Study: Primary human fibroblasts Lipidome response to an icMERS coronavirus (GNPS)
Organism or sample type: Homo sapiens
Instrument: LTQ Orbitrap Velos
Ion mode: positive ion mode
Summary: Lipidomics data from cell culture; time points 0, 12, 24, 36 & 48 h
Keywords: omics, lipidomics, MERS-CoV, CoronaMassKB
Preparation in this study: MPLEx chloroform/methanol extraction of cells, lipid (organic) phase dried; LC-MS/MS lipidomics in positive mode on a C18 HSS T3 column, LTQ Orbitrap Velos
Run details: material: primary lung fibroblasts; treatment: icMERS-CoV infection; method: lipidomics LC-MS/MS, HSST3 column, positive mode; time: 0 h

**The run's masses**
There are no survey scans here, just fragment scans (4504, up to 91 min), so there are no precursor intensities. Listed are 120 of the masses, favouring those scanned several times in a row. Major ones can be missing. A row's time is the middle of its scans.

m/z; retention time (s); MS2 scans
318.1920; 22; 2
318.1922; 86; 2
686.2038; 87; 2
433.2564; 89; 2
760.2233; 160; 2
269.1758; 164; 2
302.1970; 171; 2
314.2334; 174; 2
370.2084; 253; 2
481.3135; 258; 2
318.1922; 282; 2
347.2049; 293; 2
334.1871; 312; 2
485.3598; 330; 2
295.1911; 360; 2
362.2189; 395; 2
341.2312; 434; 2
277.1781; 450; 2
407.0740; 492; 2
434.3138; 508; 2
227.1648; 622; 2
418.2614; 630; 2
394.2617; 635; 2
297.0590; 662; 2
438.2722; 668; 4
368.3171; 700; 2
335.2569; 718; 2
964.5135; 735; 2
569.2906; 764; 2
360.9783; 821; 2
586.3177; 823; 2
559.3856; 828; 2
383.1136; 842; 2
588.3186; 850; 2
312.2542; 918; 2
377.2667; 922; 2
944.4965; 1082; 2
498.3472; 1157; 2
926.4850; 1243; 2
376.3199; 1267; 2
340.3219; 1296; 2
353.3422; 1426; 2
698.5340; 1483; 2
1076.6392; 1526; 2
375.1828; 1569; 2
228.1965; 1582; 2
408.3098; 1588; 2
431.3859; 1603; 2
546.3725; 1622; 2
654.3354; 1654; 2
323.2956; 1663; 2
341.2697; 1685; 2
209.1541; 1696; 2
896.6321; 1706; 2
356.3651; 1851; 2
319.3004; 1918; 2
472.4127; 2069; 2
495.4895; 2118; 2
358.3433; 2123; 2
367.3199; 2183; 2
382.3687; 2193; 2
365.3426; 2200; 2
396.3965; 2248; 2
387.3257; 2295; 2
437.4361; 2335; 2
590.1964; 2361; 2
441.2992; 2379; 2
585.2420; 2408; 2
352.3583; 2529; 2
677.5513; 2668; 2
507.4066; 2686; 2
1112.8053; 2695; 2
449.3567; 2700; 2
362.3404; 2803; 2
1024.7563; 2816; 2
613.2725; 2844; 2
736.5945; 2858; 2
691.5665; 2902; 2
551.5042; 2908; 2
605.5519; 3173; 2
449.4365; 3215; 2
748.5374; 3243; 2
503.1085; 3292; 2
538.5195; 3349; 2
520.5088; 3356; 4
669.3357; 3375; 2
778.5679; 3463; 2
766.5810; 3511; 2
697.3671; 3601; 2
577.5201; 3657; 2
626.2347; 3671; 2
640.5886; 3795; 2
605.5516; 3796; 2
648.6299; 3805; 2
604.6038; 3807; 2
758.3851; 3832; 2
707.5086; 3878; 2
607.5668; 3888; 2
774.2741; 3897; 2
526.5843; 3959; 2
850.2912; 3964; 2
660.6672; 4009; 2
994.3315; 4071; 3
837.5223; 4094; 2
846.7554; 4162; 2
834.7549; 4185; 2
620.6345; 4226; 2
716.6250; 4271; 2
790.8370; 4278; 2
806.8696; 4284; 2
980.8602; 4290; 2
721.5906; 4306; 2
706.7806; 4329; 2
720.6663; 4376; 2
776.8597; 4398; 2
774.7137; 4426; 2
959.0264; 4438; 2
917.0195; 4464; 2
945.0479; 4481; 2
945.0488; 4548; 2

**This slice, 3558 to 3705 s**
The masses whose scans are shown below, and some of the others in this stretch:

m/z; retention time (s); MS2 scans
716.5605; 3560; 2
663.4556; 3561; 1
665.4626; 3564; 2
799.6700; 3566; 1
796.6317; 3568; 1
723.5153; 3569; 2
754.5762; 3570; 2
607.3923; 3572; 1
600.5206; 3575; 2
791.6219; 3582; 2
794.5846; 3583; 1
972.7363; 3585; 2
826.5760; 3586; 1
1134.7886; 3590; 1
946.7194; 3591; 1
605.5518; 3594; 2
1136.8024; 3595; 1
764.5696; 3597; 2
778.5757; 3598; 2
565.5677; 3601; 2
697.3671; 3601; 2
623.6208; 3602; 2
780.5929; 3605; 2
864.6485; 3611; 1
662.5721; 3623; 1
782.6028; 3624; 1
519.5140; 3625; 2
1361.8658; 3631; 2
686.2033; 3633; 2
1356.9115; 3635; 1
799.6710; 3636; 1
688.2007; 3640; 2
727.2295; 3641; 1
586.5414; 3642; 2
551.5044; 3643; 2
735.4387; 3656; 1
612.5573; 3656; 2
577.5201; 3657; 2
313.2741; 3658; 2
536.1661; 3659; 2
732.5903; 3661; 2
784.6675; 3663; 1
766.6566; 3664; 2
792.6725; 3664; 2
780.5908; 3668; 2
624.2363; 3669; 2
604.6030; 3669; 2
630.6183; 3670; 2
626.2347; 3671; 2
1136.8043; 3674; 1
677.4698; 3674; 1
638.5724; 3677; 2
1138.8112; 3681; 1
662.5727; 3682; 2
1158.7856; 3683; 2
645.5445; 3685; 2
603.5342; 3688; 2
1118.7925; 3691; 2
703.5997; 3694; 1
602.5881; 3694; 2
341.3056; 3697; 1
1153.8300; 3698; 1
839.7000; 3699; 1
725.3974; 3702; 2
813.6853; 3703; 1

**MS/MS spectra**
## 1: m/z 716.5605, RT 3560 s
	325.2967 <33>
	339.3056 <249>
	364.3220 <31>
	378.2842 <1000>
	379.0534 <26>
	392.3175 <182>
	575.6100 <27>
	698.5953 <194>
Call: Tentative composition C40H79NO7P+.

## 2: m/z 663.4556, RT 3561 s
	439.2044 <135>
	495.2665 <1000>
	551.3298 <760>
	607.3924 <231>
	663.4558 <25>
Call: [M+H]+ of C42H63O4P; probably Tris(2,4-di-tert-butylphenyl)phosphate, CC(C)(C)c1ccc(OP(=O)(Oc2ccc(C(C)(C)C)cc2C(C)(C)C)Oc2ccc(C(C)(C)C)cc2C(C)(C)C)c(C(C)(C)C)c1 or a near isomer. Likely class: Organic phosphoric acids and derivatives.
Ranked candidates for C42H63O4P [M+H]+: Tris(2,4-di-tert-butylphenyl)phosphate, CC(C)(C)c1ccc(OP(=O)(Oc2ccc(C(C)(C)C)cc2C(C)(C)C)Oc2ccc(C(C)(C)C)cc2C(C)(C)C)c(C(C)(C)C)c1 0.40 | tris(3,5-ditert-butylphenyl) phosphate, CC(C)(C)c1cc(OP(=O)(Oc2cc(C(C)(C)C)cc(C(C)(C)C)c2)Oc2cc(C(C)(C)C)cc(C(C)(C)C)c2)cc(C(C)(C)C)c1 0.04 | not listed 0.56
Assigned peaks: 439.2044 = C26H32O4P+ | 495.2665 = C30H40O4P+ (loss of C12H24) | 551.3298 = C34H48O4P+ (loss of C8H16) | 607.3924 = C38H56O4P+ (loss of C4H8) | 663.4558 = C42H64O4P+ (precursor)

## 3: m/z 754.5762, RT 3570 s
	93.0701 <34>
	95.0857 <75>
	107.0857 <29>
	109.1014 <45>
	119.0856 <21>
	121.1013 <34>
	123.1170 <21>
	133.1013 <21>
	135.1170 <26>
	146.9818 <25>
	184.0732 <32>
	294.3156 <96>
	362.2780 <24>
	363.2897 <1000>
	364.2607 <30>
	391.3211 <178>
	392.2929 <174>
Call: Ion formula C43H81NO7P+; adduct and structure open. Likely class: Glycerophospholipids.
Assigned peaks: 95.0857 = C7H11+ | 109.1014 = C8H13+ | 294.3156 = C20H40N+ | 363.2897 = C23H39O3+ | 391.3211 = C25H43O3+

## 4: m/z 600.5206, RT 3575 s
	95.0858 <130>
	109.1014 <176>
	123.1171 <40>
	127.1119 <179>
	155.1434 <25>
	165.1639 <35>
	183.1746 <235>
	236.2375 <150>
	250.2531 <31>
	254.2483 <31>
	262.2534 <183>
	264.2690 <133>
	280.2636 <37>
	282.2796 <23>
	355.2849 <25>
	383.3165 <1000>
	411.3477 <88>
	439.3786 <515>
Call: Lipid: TG 32:0 (C35H66O6, [M+NH4]+). Only the total of carbons and double bonds is known.
Assigned peaks: 95.0858 = C7H11+ | 109.1014 = C8H13+ | 127.1119 = C8H15O+ | 183.1746 = C12H23O+ | 236.2375 = C16H30N+ | 262.2534 = C18H32N+ | 264.2690 = C18H34N+ | 383.3165 = C23H43O4+ | 411.3477 = C25H47O4+ (loss of C10H23NO2) | 439.3786 = C27H51O4+ (loss of C8H19NO2)

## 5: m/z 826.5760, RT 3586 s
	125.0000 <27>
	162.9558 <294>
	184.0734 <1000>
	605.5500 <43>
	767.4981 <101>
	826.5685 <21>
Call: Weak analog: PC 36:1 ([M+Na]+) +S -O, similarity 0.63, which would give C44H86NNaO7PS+.

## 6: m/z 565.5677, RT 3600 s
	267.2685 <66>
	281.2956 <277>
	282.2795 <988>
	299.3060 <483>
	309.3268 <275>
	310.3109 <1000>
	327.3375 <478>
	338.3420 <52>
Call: Likely formula C36H72N2O2 ([M+H]+, ion C36H73N2O2+). Likely class: Fatty Acyls.
Ranked candidates for C36H72N2O2 [M+H]+: N-[2-(hexadecanoylamino)ethyl]octadecanamide, CCCCCCCCCCCCCCCCCC(=O)NCCNC(=O)CCCCCCCCCCCCCCC 0.54 | not listed 0.46
Assigned peaks: 267.2685 = C18H35O+ | 281.2956 = C18H37N2+ | 282.2795 = C18H36NO+ | 299.3060 = C18H39N2O+ | 309.3268 = C20H41N2+ | 310.3109 = C20H40NO+ | 327.3375 = C20H43N2O+ | 338.3420 = C22H44NO+

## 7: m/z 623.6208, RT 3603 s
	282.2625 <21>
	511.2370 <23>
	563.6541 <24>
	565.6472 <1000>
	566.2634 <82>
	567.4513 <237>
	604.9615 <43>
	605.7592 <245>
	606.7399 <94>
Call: Reads as inorganic or metal-containing ion.

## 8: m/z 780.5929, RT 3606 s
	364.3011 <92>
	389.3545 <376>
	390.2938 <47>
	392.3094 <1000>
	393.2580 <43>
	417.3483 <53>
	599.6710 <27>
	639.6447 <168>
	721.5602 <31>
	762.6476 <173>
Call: Tentative composition C45H83NO7P+.
Assigned peaks: 364.3011 = C26H38N+ | 417.3483 = C24H50O3P+

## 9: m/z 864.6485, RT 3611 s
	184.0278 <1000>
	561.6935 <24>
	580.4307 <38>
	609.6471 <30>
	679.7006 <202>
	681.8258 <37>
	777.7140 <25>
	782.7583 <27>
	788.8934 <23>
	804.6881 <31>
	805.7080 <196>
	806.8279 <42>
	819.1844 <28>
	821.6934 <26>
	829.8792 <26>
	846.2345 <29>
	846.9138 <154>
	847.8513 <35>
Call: A weak lead: PC 42:5, C50H90NO8P, [M+H]+.
Assigned peaks: 184.0278 = C8H9O3P+•

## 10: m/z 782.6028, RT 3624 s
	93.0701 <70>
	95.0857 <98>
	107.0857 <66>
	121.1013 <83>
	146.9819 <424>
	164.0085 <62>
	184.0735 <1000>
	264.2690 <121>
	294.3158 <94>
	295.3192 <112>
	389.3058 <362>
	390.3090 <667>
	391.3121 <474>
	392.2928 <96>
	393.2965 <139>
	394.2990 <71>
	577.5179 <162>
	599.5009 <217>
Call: Small ions: 121.1013 C9H13+, 107.0857 C8H11+, 95.0857 C7H11+, 93.0701 C7H9+.

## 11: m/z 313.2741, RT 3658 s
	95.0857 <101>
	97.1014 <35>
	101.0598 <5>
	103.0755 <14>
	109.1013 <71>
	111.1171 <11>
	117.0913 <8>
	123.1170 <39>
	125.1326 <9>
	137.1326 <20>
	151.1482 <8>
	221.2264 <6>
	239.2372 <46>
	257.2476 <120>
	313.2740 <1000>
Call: Ion formula C19H37O3+; adduct and structure open. Likely class: Glycerolipids.
Assigned peaks: 95.0857 = C7H11+ | 97.1014 = C7H13+ | 101.0598 = C5H9O2+ | 103.0755 = C5H11O2+ | 109.1013 = C8H13+ | 111.1171 = C8H15+ | 117.0913 = C6H13O2+ (loss of C13H24O) | 123.1170 = C9H15+ (loss of C10H22O3) | 125.1326 = C9H17+ (loss of C10H20O3) | 137.1326 = C10H17+ (loss of C9H20O3) | 151.1482 = C11H19+ (loss of C8H18O3) | 221.2264 = C16H29+ (loss of C3H8O3) | 239.2372 = C16H31O+ (loss of C3H6O2) | 257.2476 = C16H33O2+ (loss of C3H4O) | 313.2740 = C19H37O3+ (precursor)

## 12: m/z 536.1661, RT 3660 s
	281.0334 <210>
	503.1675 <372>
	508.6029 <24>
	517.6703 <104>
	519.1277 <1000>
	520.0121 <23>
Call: Reads as siloxane background ion. This scan alone may not settle the call.

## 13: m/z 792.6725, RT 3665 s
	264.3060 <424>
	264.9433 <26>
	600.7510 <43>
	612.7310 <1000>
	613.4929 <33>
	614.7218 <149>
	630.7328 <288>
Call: Ion formula C48H90NO7+; adduct and structure open. This scan alone may not settle the call. Some main peaks are unassigned, so the spectrum may be mixed.

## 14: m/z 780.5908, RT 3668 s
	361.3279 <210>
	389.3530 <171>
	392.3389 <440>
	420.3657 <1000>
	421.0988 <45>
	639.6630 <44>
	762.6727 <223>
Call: Ion formula C45H83NO7P+; adduct and structure open. This scan alone may not settle the call.

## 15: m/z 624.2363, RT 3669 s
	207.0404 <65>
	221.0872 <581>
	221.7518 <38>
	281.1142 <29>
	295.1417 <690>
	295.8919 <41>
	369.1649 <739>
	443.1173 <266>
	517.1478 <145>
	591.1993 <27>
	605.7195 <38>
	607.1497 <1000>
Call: Reads as siloxane background ion. This scan alone may not settle the call.

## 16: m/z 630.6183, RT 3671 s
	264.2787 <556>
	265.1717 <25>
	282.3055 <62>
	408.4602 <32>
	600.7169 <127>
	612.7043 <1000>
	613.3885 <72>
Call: Ion formula C42H80NO2+; adduct and structure open. This scan alone may not settle the call. Some main peaks are unassigned, so the spectrum may be mixed.

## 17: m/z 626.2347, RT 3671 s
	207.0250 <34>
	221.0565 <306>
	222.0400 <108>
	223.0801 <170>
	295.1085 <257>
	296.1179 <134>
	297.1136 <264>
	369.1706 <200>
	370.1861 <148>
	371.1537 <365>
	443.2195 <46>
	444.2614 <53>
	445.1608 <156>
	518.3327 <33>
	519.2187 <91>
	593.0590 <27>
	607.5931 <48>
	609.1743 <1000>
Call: Reads as siloxane background ion. This scan alone may not settle the call.

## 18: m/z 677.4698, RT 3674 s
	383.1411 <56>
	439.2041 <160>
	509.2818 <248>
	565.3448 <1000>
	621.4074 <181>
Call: Tentative composition C43H66O4P+.
Assigned peaks: 383.1411 = C22H24O4P+ | 439.2041 = C26H32O4P+ | 509.2818 = C31H42O4P+ (loss of C12H24) | 565.3448 = C35H50O4P+ (loss of C8H16) | 621.4074 = C39H58O4P+ (loss of C4H8)

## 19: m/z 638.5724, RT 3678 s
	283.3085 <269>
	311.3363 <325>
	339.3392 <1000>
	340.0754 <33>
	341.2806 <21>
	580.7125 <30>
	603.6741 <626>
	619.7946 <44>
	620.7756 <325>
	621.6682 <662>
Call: Tentative composition C39H76NO5+. This scan alone may not settle the call. Some main peaks are unassigned, so the spectrum may be mixed.

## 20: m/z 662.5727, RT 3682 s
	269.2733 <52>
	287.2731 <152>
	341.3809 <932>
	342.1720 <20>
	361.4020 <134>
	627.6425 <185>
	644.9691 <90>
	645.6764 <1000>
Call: Tentative composition C41H76NO5+. This scan alone may not settle the call. Some main peaks are unassigned, so the spectrum may be mixed.

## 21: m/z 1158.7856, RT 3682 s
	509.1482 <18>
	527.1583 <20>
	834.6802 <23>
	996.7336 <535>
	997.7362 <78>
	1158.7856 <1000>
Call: [M+Na]+ of C60H113NO18; a weak lead is CCCCCCCCCCCCCC=CC(O)C(COC1OC(CO)C(O)C(OC2OC(CO)C(O)C(O)C2O)C1OC1OC(CO)C(O)C(O)C1O)NC(=O)CCCCCCCCCCCCCCCCCCCCCCC or something close to it. Likely class: Sphingolipids.
Ranked candidates for C60H113NO18 [M+Na]+: CCCCCCCCCCCCCC=CC(O)C(COC1OC(CO)C(O)C(OC2OC(CO)C(O)C(O)C2O)C1OC1OC(CO)C(O)C(O)C1O)NC(=O)CCCCCCCCCCCCCCCCCCCCCCC 0.28 | CCCCCCCCCCCCCC=CC(O)C(COC1OC(COC2OC(CO)C(OC3OC(CO)C(O)C(O)C3O)C(O)C2O)C(O)C(O)C1O)NC(=O)CCCCCCCCCCCCCCCCCCCCCCC 0.09 | CCCCCCCCCCCCCC=CC(O)C(COC1OC(CO)C(OC2OC(CO)C(OC3OC(CO)C(O)C(O)C3O)C(O)C2O)C(O)C1O)NC(=O)CCCCCCCCCCCCCCCCCCCCCCC 0.07 | iGb3Cer d18:1/24:0, CCCCCCCCCCCCCC=CC(O)C(COC1OC(CO)C(OC2OC(CO)C(O)C(OC3OC(CO)C(O)C(O)C3O)C2O)C(O)C1O)NC(=O)CCCCCCCCCCCCCCCCCCCCCCC 0.05 | not listed 0.51
Assigned peaks: 834.6802 = C48H93NNaO8+ | 996.7336 = C54H103NNaO13+ (loss of C6H10O5) | 1158.7856 = C60H113NNaO18+ (precursor)

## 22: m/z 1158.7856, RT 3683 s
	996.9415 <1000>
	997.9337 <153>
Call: Tentative composition C60H113NNaO18+. This scan alone may not settle the call.

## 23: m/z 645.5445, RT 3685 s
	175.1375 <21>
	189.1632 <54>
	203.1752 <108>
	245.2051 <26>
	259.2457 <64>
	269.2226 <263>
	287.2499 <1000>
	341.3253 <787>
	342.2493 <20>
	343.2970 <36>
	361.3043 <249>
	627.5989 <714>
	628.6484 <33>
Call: Ion formula C41H73O5+; adduct and structure open. This scan alone may not settle the call. Some main peaks are unassigned, so the spectrum may be mixed.

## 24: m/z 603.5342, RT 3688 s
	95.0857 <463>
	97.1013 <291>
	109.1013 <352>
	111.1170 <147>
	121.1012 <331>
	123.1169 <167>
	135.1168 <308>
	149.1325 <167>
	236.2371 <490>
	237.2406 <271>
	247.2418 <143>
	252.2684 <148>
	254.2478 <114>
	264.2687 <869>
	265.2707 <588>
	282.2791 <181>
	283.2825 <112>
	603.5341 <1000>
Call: Tentative composition C39H71O4+. This scan alone may not settle the call.

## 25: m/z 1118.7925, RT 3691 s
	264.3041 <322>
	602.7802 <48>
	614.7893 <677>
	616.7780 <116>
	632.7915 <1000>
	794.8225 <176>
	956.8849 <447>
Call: Ion formula C60H112NO17+; adduct and structure open. This scan alone may not settle the call. Some main peaks are unassigned, so the spectrum may be mixed.

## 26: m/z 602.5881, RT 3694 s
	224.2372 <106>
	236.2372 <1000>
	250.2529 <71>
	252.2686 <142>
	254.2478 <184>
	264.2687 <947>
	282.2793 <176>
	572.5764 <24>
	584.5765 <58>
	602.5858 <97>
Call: [M+H-H2O]+ of Cer 40:2;O2, C40H77NO3 (rule-based lipid annotation).
Assigned peaks: 224.2372 = C15H30N+ | 236.2372 = C16H30N+ | 250.2529 = C17H32N+ | 252.2686 = C17H34N+ | 254.2478 = C16H32NO+ | 264.2687 = C18H34N+ | 282.2793 = C18H36NO+ | 584.5765 = C40H74NO+ (loss of H2O) | 602.5858 = C40H76NO2+ (precursor)

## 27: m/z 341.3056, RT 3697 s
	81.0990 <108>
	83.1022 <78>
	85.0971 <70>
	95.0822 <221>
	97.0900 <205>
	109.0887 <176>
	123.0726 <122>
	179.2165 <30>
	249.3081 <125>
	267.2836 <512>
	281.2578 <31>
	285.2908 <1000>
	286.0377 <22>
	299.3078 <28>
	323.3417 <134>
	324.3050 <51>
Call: Ion formula C21H41O3+; adduct and structure open. This scan alone may not settle the call. Some main peaks are unassigned, so the spectrum may be mixed.

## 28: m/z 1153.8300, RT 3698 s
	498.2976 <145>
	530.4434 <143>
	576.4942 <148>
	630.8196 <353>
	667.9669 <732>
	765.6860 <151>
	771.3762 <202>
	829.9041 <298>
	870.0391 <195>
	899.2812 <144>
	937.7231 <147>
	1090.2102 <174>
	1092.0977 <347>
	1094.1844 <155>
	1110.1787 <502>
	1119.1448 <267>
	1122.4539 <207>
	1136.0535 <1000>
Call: Tentative composition C60H117N2O18+. This ion alone may not settle the call. Some main peaks are unassigned, so the spectrum may be mixed.

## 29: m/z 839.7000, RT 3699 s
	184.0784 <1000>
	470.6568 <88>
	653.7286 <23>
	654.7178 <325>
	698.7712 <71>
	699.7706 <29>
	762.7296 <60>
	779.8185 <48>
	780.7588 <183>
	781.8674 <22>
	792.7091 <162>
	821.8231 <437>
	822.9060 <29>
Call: Tentative composition C49H96N2O6P+. Some main peaks are unassigned, so the spectrum may be mixed.

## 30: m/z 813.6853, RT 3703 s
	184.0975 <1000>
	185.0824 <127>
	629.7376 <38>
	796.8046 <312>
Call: Probably SM 42:2;O2, C47H93N2O6P, as [M+H]+. This scan alone may not settle the call.
Assigned peaks: 184.0975 = C9H14NO3+

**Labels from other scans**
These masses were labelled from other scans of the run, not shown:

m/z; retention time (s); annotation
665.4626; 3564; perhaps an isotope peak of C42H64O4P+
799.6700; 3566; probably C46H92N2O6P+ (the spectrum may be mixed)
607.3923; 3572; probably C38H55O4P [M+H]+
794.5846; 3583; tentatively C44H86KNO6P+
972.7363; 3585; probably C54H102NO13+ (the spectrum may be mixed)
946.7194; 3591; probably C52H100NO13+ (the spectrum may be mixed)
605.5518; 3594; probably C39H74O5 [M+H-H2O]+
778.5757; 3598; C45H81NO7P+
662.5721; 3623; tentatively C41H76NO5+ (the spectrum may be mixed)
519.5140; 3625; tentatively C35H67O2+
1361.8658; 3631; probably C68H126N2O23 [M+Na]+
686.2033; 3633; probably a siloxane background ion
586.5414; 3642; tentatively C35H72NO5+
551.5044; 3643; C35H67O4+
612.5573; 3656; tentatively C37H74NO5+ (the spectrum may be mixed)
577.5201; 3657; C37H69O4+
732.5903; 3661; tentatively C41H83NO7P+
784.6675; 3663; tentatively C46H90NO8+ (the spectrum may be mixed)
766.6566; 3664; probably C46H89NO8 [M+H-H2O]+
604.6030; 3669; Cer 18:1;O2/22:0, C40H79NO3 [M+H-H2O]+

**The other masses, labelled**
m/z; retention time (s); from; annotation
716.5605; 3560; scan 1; tentatively C40H79NO7P+
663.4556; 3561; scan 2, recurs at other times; likely Tris(2,4-di-tert-butylphenyl)phosphate or an isomer, C42H63O4P [M+H]+, usually a lab contaminant (perhaps background, or a peak's tail)
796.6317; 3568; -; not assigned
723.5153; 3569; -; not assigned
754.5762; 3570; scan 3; C43H81NO7P+
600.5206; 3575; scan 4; TG 32:0, C35H66O6 [M+NH4]+
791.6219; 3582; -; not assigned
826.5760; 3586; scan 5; not assigned
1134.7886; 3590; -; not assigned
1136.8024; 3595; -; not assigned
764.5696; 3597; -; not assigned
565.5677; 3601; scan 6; probably C36H72N2O2 [M+H]+
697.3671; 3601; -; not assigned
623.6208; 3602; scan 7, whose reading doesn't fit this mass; not assigned
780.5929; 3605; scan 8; tentatively C45H83NO7P+
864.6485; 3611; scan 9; tentatively PC 42:5, C50H90NO8P [M+H]+
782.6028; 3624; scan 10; not assigned
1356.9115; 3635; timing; probably [M+NH4]+ of the molecule that gives 1361.8658 (C68H126N2O23)
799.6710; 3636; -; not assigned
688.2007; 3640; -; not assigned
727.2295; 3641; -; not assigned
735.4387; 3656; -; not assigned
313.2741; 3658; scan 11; C19H37O3+
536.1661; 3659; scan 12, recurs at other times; probably a siloxane background ion (perhaps background, or a peak's tail)
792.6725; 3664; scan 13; probably C48H90NO7+ (the spectrum may be mixed)
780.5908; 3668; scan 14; probably C45H83NO7P+
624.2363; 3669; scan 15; probably a siloxane background ion
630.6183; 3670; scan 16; probably C42H80NO2+ (the spectrum may be mixed)
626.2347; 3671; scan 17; probably a siloxane background ion
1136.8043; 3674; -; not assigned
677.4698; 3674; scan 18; tentatively C43H66O4P+
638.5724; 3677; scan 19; tentatively C39H76NO5+ (the spectrum may be mixed)
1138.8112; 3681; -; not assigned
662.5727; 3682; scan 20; tentatively C41H76NO5+ (the spectrum may be mixed)
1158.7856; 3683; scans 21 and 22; tentatively CCCCCCCCCCCCCC=CC(O)C(COC1OC(CO)C(O)C(OC2OC(CO)C(O)C(O)C2O)C1OC1OC(CO)C(O)C(O)C1O)NC(=O)CCCCCCCCCCCCCCCCCCCCCCC or an isomer, C60H113NO18 [M+Na]+
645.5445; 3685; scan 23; probably C41H73O5+ (the spectrum may be mixed)
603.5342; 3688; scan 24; tentatively C39H71O4+
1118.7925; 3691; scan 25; probably C60H112NO17+ (the spectrum may be mixed)
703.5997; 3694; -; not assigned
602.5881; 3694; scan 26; Cer 40:2;O2, C40H77NO3 [M+H-H2O]+
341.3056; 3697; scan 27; probably C21H41O3+ (the spectrum may be mixed)
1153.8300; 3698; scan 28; tentatively C60H117N2O18+ (the spectrum may be mixed)
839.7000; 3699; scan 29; tentatively C49H96N2O6P+ (the spectrum may be mixed)
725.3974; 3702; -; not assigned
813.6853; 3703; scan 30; likely SM 42:2;O2, C47H93N2O6P [M+H]+

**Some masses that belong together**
- At 3631 s, 2 masses probably come from one molecule, C68H126N2O23: 1361.8658 [M+Na]+ and 1356.9115 [M+NH4]+.